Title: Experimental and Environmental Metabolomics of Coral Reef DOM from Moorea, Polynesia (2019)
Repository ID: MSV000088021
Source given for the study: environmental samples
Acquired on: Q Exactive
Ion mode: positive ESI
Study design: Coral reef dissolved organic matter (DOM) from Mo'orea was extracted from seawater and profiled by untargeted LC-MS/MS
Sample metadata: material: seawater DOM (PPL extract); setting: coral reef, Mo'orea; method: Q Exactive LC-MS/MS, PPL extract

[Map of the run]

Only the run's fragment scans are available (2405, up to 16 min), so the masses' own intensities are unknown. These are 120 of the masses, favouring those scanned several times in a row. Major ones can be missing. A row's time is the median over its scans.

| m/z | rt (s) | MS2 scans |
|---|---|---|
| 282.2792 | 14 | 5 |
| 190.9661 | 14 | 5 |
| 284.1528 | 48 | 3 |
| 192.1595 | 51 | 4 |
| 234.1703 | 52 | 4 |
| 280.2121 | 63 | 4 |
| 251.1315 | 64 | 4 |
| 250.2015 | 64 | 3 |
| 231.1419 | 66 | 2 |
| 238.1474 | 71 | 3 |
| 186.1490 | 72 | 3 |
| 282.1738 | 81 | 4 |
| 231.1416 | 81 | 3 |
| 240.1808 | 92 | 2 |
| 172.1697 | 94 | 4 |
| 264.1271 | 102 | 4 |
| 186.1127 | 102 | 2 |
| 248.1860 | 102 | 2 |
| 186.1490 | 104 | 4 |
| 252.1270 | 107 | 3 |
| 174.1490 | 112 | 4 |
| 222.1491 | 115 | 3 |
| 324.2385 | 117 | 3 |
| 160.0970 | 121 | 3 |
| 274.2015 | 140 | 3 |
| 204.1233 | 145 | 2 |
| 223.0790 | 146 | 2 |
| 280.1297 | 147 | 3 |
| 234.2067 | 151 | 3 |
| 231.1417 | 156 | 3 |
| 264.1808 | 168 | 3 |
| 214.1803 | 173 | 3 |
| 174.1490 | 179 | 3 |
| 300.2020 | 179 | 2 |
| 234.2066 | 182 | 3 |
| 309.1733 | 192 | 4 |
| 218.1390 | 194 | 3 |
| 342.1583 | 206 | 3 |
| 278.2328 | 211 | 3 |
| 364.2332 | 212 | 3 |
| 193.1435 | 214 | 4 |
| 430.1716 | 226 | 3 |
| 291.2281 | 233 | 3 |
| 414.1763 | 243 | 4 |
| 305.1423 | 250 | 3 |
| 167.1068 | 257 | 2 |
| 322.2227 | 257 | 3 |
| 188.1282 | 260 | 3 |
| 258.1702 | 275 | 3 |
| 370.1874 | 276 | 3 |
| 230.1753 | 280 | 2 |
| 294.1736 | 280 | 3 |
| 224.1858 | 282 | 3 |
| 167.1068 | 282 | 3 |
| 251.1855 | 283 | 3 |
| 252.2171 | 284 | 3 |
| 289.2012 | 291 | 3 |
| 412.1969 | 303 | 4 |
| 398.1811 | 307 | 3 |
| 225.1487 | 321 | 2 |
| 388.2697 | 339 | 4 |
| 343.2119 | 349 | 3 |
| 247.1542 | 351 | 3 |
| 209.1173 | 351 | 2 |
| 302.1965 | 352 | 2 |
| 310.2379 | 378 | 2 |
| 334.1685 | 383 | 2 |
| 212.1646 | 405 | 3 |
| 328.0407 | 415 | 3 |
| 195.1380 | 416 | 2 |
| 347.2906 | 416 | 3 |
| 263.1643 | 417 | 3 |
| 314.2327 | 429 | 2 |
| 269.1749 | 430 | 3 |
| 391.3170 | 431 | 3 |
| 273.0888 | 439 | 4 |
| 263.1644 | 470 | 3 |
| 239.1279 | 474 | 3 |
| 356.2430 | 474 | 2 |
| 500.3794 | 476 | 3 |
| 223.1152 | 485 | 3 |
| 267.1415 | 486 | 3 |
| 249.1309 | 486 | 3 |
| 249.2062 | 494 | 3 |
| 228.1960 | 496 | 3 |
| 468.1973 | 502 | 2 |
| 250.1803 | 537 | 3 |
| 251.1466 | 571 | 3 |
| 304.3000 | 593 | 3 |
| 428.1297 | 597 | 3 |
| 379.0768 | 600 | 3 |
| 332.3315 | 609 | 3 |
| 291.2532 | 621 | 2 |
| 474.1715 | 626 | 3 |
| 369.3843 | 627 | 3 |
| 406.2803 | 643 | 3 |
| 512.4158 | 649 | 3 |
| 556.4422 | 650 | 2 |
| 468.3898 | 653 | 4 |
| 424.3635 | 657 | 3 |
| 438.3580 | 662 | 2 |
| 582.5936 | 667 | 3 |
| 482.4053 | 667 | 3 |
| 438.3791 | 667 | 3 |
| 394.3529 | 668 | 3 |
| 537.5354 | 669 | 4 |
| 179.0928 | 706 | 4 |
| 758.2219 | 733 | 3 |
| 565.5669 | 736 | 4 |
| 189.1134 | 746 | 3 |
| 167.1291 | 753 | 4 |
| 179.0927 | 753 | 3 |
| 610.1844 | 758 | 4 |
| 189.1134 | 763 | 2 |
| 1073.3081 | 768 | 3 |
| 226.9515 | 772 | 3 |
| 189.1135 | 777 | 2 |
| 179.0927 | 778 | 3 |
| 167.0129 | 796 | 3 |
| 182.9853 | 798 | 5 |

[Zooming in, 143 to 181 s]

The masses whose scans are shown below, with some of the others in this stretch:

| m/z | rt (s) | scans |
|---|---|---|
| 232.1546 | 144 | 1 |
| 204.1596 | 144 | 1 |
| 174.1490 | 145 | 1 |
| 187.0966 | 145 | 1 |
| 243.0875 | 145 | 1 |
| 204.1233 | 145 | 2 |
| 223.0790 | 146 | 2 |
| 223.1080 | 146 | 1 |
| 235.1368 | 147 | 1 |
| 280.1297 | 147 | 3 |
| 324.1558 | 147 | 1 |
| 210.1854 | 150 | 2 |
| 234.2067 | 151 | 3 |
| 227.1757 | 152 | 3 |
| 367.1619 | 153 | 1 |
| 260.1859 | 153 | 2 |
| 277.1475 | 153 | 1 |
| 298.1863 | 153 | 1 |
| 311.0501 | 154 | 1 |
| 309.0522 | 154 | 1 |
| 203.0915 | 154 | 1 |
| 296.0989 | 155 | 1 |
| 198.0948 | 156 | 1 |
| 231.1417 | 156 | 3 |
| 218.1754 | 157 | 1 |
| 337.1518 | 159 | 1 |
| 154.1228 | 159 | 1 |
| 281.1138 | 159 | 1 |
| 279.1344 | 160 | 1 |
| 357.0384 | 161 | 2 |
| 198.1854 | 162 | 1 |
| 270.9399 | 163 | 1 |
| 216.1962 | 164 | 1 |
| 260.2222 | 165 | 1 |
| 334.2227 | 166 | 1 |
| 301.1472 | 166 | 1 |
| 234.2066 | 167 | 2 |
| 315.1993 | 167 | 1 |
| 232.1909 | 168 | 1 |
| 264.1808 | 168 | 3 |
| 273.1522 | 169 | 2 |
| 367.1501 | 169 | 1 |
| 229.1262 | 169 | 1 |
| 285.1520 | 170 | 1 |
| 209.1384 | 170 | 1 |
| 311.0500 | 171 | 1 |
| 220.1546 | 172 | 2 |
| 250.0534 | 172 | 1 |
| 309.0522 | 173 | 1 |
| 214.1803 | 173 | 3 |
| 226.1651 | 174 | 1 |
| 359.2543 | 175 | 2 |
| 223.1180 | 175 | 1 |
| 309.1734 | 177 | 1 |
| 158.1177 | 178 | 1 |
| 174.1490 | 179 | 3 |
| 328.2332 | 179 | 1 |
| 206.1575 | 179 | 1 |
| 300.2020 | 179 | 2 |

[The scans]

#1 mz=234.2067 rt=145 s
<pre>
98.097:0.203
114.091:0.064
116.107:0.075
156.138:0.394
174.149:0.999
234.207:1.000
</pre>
Composition C12H28NO3+; not identified further. Estimated probability 1.00. Likely class: Organooxygen compounds.
Annotated peaks: 234.207: C12H28NO3+ (precursor); 174.149: C9H20NO2+ (loss of C3H8O); 156.138: C9H18NO+; 116.107: C6H14NO+; 114.091: C6H12NO+; 98.097: C6H12N+

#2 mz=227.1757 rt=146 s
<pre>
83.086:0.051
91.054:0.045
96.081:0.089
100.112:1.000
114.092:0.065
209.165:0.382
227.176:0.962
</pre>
Composition C12H23N2O2+; not identified further. Estimated probability 1.00.
Annotated peaks: 227.176: C12H23N2O2+ (precursor); 209.165: C12H21N2O+ (loss of H2O); 114.092: C6H12NO+; 100.112: C6H14N+; 96.081: C6H10N+; 91.054: C7H7+; 83.086: C6H11+

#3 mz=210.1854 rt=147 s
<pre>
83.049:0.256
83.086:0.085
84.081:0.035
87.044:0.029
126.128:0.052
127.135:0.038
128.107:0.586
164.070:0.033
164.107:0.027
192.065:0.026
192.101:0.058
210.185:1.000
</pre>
Composition C13H24NO+; not identified further. Estimated probability 0.99.
Annotated peaks: 210.185: C13H24NO+ (precursor); 128.107: C7H14NO+ (loss of C6H10); 126.128: C8H16N+ (loss of C5H8O); 84.081: C5H10N+; 83.086: C6H11+; 83.049: C5H7O+

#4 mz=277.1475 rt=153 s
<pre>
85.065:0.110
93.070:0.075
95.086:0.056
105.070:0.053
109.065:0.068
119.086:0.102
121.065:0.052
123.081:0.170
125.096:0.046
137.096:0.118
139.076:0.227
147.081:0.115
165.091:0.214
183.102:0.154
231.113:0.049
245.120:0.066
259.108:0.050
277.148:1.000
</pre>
Possibly a dimer of the ion at 139.076. Candidate ion formulas, none certain: C13H25O4S+, score 0.75. If right, neutral C13H24O4S, [M+H]+. Under C13H25O4S+: peaks explained: 183.102 C10H15O3+, 165.091 C10H13O2+, 147.081 C10H11O+, 139.076 C8H11O2+, 137.096 C9H13O+, 125.096 C8H13O+, 123.081 C8H11O+, 121.065 C8H9O+, 119.086 C9H11+, 109.065 C7H9O+, 105.070 C8H9+, 95.086 C7H11+, 93.070 C7H9+, 85.065 C5H9O+.

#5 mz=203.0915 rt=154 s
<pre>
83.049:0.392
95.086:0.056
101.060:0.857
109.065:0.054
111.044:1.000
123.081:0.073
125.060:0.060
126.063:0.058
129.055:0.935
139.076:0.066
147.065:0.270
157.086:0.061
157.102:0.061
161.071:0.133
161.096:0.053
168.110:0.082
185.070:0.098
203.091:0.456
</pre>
Composition C9H15O5+; not identified further. Estimated probability 1.00.
Annotated peaks: 203.091: C9H15O5+ (precursor); 157.086: C8H13O3+ (loss of CH2O2); 147.065: C6H11O4+ (loss of C3H4O); 139.076: C8H11O2+ (loss of CH2O2 + H2O); 129.055: C6H9O3+ (loss of C3H6O2); 125.060: C7H9O2+ (loss of C2H6O3); 123.081: C8H11O+ (loss of CH4O4); 111.044: C6H7O2+ (loss of C3H8O3); 109.065: C7H9O+ (loss of C2H6O4); 101.060: C5H9O2+; 95.086: C7H11+; 83.049: C5H7O+
Chance of each structure: 9% 6-(2,3-dihydroxypropoxy)-6-oxohexanoic acid, O=C(O)CCCCC(=O)OCC(O)CO as [M+H-H2O]+; 3% 6-(oxiran-2-ylmethoxy)-6-oxohexanoic acid, O=C(O)CCCCC(=O)OCC1CO1 as [M+H]+; 3% O=C1CCCCC(=O)OCC(O)CO1 as [M+H]+ (in silico); 85% none of these

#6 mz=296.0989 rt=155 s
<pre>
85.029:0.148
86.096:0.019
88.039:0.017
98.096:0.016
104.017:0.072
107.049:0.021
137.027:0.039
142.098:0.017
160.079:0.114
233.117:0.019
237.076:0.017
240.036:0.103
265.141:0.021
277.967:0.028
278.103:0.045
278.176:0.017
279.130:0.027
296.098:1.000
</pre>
Precursor loses C4H8 to 240.036. Candidate ion formulas, none certain: C11H22NO4S2+, score 0.54. If right, neutral C11H21NO4S2, [M+H]+. Under C11H22NO4S2+: fragment formulas: 240.036 C7H14NO4S2+, 160.079 C7H14NOS+, 137.027 C4H9O3S+, 107.049 C7H7O+, 104.017 C3H6NOS+, 98.096 C6H12N+, 88.039 C3H6NO2+, 86.096 C5H12N+, 85.029 C4H5O2+.

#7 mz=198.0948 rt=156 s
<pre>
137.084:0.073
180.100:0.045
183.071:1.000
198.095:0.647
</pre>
Ion C10H16NOS+, likely [M+H]+ of C10H15NOS; structure open. Estimated probability 0.73.
Annotated peaks: 198.095: C10H16NOS+ (precursor); 183.071: C9H13NOS+•

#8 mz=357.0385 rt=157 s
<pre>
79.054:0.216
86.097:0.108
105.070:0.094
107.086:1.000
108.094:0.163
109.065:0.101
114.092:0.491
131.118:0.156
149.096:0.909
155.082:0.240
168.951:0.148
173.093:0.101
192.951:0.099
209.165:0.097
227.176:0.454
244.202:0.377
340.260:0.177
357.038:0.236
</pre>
By mass alone: 155.082 C7H11N2O2+, 149.096 C10H13O+, 131.118 C6H15N2O+, 114.092 C6H12NO+, 109.065 C7H9O+, 107.086 C8H11+, 105.070 C8H9+, 86.097 C5H12N+, 79.054 C6H7+. Candidate ion formulas, none certain: C13H13N2O8S+, score 0.12.

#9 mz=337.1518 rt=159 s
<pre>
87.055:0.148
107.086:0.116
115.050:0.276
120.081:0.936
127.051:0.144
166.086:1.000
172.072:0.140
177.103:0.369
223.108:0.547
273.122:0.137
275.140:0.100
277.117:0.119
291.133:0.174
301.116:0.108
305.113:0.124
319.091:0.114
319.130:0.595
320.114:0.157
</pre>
Ion C15H21N4O5+, likely [M+H]+ of C15H20N4O5; structure open. Estimated probability 0.92. Likely class: Polypeptides.
Annotated peaks: 223.108: C11H15N2O3+; 177.103: C10H13N2O+; 172.072: C6H10N3O3+; 166.086: C9H12NO2+; 127.051: C5H7N2O2+; 120.081: C8H10N+; 115.050: C4H7N2O2+; 107.086: C8H11+; 87.055: C3H7N2O+
Chance of each structure for C15H20N4O5 [M+H]+: 22% NCC(=O)NCC(=O)NCC(=O)NC(Cc1ccccc1)C(=O)O (in silico); 78% none of these

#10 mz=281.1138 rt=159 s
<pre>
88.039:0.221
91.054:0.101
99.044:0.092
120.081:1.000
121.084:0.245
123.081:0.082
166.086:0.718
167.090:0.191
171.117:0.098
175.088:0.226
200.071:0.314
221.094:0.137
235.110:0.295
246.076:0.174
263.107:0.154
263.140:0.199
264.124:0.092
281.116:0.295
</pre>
C13H16N2O5, [M+H]+: Asp-Phe or an isomer (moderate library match). NC(CC(=O)O)C(=O)NC(Cc1ccccc1)C(=O)O. Belongs to Organic acids and derivatives / Carboxylic acids and derivatives.
Annotated peaks: 281.116: C13H17N2O5+ (precursor); 246.076: C13H12NO4+ (loss of H2O + NH3); 200.071: C12H10NO2+; 175.088: C10H11N2O+; 166.086: C9H12NO2+; 120.081: C8H10N+; 91.054: C7H7+; 88.039: C3H6NO2+

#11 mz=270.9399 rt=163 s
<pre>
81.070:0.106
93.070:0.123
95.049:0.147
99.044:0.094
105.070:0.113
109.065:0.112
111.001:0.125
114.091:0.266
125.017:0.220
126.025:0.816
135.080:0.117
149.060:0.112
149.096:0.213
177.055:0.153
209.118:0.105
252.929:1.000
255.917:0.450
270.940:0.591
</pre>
Precursor loses H2O to 252.929.

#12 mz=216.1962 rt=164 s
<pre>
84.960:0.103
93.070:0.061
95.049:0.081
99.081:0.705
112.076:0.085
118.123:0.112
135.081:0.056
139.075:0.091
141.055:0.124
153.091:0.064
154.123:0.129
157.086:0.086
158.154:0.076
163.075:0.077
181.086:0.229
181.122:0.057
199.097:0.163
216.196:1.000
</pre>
Ion formula probably C12H26NO2+. Estimated probability 0.81.
Annotated peaks: 216.196: C12H26NO2+ (precursor); 158.154: C9H20NO+ (loss of C3H6O); 154.123: C9H16NO+; 118.123: C6H16NO+ (loss of C6H10O); 112.076: C6H10NO+; 99.081: C6H11O+; 95.049: C6H7O+; 93.070: C7H9+

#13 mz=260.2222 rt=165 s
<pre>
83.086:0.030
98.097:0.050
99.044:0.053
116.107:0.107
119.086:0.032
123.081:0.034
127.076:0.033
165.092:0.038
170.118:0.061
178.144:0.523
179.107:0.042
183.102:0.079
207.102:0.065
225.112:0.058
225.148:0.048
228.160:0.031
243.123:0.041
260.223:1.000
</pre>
Ion C14H30NO3+, likely [M+H]+ of C14H29NO3; structure open. Estimated probability 0.93.
Annotated peaks: 260.223: C14H30NO3+ (precursor); 178.144: C8H20NO3+ (loss of C6H10); 127.076: C7H11O2+; 123.081: C8H11O+; 119.086: C9H11+; 116.107: C6H14NO+; 99.044: C5H7O2+; 98.097: C6H12N+; 83.086: C6H11+

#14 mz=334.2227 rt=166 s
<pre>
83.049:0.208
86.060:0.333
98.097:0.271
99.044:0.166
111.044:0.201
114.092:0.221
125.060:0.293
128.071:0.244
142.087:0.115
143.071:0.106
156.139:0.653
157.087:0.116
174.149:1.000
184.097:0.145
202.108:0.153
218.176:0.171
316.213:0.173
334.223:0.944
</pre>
Ion C16H32NO6+, likely [M+H]+ of C16H31NO6; structure open. Estimated probability 0.71.
Annotated peaks: 334.223: C16H32NO6+ (precursor); 316.213: C16H30NO5+ (loss of H2O); 218.176: C11H24NO3+; 202.108: C9H16NO4+; 174.149: C9H20NO2+; 157.087: C8H13O3+; 156.139: C9H18NO+; 143.071: C7H11O3+; 142.087: C7H12NO2+; 128.071: C6H10NO2+; 125.060: C7H9O2+; 114.092: C6H12NO+; 111.044: C6H7O2+; 99.044: C5H7O2+; 98.097: C6H12N+; 86.060: C4H8NO+; 83.049: C5H7O+

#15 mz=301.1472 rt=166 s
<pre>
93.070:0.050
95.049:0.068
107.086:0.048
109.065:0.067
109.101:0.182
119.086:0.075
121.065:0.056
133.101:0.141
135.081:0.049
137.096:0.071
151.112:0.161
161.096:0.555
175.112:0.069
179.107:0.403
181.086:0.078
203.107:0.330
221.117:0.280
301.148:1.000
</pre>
Candidate ion formulas, none certain: C15H25O4S+, score 0.87. Under C15H25O4S+: fragments: 221.117 C13H17O3+, 203.107 C13H15O2+, 181.086 C10H13O3+, 179.107 C11H15O2+, 175.112 C12H15O+, 161.096 C11H13O+, 151.112 C10H15O+, 137.096 C9H13O+, 135.081 C9H11O+, 133.101 C10H13+, 121.065 C8H9O+, 119.086 C9H11+, 109.101 C8H13+, 109.065 C7H9O+, 107.086 C8H11+, 95.049 C6H7O+, 93.070 C7H9+.

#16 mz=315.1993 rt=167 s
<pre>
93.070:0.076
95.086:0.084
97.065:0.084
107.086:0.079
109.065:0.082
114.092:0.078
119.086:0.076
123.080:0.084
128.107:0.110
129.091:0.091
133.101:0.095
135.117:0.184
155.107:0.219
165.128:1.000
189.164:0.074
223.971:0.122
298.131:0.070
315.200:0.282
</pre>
By mass alone: 165.128 C11H17O+, 155.107 C9H15O2+, 135.117 C10H15+, 129.091 C7H13O2+, 123.080 C8H11O+, 114.092 C6H12NO+, 109.065 C7H9O+, 107.086 C8H11+, 97.065 C6H9O+, 95.086 C7H11+, 93.070 C7H9+.

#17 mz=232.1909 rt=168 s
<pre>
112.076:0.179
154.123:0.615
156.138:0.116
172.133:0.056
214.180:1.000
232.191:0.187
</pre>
Ion C12H26NO3+, likely [M+H]+ of C12H25NO3; structure open. Estimated probability 0.98.
Annotated peaks: 232.191: C12H26NO3+ (precursor); 214.180: C12H24NO2+ (loss of H2O); 172.133: C9H18NO2+ (loss of C3H8O); 156.138: C9H18NO+ (loss of C3H8O2); 154.123: C9H16NO+; 112.076: C6H10NO+

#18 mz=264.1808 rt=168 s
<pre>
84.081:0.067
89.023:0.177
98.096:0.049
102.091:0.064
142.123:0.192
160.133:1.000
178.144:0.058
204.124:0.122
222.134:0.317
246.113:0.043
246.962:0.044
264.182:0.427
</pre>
Composition C12H26NO5+; not identified further. Estimated probability 0.97.
Annotated peaks: 264.182: C12H26NO5+ (precursor); 222.134: C9H20NO5+ (loss of C3H6); 204.124: C9H18NO4+ (loss of C3H8O); 178.144: C8H20NO3+ (loss of C4H6O2); 160.133: C8H18NO2+; 142.123: C8H16NO+; 102.091: C5H12NO+; 98.096: C6H12N+; 89.023: C3H5O3+; 84.081: C5H10N+

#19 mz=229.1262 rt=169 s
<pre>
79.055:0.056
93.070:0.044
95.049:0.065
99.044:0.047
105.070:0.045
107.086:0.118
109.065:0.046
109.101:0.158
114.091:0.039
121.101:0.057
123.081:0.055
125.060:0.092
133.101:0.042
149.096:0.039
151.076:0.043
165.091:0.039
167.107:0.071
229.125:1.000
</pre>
Ion formula probably C12H21O2S+. The call may need more than this one scan. Estimated probability 0.58.
Annotated peaks: 229.125: C12H21O2S+ (precursor); 167.107: C10H15O2+ (loss of C2H6S); 165.091: C10H13O2+; 151.076: C9H11O2+; 149.096: C10H13O+; 133.101: C10H13+; 125.060: C7H9O2+; 123.081: C8H11O+; 121.101: C9H13+; 109.101: C8H13+; 109.065: C7H9O+; 107.086: C8H11+; 105.070: C8H9+; 99.044: C5H7O2+; 95.049: C6H7O+; 93.070: C7H9+; 79.055: C6H7+

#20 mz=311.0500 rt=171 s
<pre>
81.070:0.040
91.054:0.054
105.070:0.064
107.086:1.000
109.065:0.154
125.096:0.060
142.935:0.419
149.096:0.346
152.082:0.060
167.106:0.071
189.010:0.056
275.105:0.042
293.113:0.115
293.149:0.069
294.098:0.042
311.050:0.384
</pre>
By mass alone: 109.065 C7H9O+, 107.086 C8H11+, 105.070 C8H9+, 91.054 C7H7+.

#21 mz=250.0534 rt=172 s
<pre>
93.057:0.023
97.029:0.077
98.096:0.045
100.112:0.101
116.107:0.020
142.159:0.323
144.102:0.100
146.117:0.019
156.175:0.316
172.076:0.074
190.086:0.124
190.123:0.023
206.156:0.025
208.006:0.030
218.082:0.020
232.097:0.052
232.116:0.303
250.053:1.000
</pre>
By mass alone: 97.029 C5H5O2+.

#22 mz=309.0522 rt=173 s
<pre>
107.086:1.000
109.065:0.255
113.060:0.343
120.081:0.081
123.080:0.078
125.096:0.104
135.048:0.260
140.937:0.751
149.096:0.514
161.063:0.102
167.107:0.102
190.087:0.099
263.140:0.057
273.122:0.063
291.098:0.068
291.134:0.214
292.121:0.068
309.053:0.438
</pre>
By mass alone: 149.096 C10H13O+, 123.080 C8H11O+, 120.081 C8H10N+, 113.060 C6H9O2+, 109.065 C7H9O+, 107.086 C8H11+.

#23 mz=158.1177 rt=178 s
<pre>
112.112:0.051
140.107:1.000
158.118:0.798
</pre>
Ion C8H16NO2+, likely [M+H]+ of C8H15NO2; structure open. This scan alone may not settle the call. Estimated probability 0.83.
Annotated peaks: 158.118: C8H16NO2+ (precursor); 140.107: C8H14NO+ (loss of H2O); 112.112: C7H14N+ (loss of CH2O2)

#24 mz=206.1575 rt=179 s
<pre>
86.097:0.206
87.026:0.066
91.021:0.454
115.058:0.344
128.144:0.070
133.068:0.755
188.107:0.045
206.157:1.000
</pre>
Ion C10H24NOS+, likely [M+H]+ of C10H23NOS; structure open. Estimated probability 0.78.
Annotated peaks: 206.157: C10H24NOS+ (precursor); 133.068: C6H13OS+ (loss of C4H11N); 128.144: C8H18N+ (loss of C2H6OS); 91.021: C3H7OS+; 87.026: C4H7S+; 86.097: C5H12N+

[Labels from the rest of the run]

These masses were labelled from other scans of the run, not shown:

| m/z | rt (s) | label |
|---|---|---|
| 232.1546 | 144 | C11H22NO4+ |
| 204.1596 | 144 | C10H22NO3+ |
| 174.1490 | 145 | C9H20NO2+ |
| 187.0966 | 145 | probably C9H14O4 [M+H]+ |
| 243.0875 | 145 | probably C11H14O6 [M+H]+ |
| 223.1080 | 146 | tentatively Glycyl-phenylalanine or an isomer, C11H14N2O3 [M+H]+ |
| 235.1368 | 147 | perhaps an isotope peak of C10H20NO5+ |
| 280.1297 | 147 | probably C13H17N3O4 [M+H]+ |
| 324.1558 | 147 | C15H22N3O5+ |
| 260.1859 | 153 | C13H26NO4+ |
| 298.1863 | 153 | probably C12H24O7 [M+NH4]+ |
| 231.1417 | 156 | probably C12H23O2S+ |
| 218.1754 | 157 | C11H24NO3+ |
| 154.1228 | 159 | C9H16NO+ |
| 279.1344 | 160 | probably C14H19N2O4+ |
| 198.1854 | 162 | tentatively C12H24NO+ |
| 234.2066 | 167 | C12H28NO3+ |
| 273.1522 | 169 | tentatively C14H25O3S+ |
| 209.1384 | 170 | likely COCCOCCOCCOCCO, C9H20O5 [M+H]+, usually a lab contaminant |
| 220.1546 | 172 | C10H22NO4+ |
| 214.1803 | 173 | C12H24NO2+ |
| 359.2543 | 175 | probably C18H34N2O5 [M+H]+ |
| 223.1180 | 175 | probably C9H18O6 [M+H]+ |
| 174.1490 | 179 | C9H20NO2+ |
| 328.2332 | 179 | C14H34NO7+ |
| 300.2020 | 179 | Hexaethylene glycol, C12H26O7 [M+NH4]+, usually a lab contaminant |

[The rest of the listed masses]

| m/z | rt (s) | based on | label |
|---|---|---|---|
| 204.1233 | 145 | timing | probably [M+NH4]+ of the molecule that gives 187.0966 (C9H14O4) |
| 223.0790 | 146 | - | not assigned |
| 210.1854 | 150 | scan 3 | C13H24NO+ |
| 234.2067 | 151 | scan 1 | C12H28NO3+ |
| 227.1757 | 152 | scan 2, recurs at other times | C12H23N2O2+ (perhaps background, or a peak's tail) |
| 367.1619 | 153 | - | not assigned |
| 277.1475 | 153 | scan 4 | not assigned |
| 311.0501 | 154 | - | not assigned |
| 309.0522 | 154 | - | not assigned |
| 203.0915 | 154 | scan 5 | C9H15O5+ |
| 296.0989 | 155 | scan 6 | not assigned |
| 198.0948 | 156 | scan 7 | probably C10H15NOS [M+H]+ |
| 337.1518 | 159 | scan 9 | probably C15H20N4O5 [M+H]+ |
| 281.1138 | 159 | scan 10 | tentatively Asp-Phe or an isomer, C13H16N2O5 [M+H]+ |
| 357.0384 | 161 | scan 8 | not assigned |
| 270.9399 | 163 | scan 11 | not assigned |
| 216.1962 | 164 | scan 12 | tentatively C12H26NO2+ |
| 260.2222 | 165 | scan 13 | probably C14H29NO3 [M+H]+ |
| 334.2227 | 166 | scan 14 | probably C16H31NO6 [M+H]+ |
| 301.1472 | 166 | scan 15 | not assigned |
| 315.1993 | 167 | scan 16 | not assigned |
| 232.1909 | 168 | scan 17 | probably C12H25NO3 [M+H]+ |
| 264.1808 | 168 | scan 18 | C12H26NO5+ |
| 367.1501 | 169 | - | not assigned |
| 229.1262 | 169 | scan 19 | tentatively C12H21O2S+ |
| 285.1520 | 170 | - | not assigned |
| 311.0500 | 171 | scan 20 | not assigned |
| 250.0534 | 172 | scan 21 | not assigned |
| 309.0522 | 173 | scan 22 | not assigned |
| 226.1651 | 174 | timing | probably [M+NH4]+ of the molecule that gives 209.1384 (likely COCCOCCOCCOCCO), usually a lab contaminant |
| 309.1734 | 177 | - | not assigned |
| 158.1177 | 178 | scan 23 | probably C8H15NO2 [M+H]+ |
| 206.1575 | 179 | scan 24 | probably C10H23NOS [M+H]+ |

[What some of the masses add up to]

- At 145 s, 2 masses probably come from one molecule, C9H14O4: 187.0966 [M+H]+ and 204.1233 [M+NH4]+.
- At 170 s, 2 masses probably come from one molecule, likely COCCOCCOCCOCCO (C9H20O5), usually a lab contaminant: 209.1384 [M+H]+ and 226.1651 [M+NH4]+.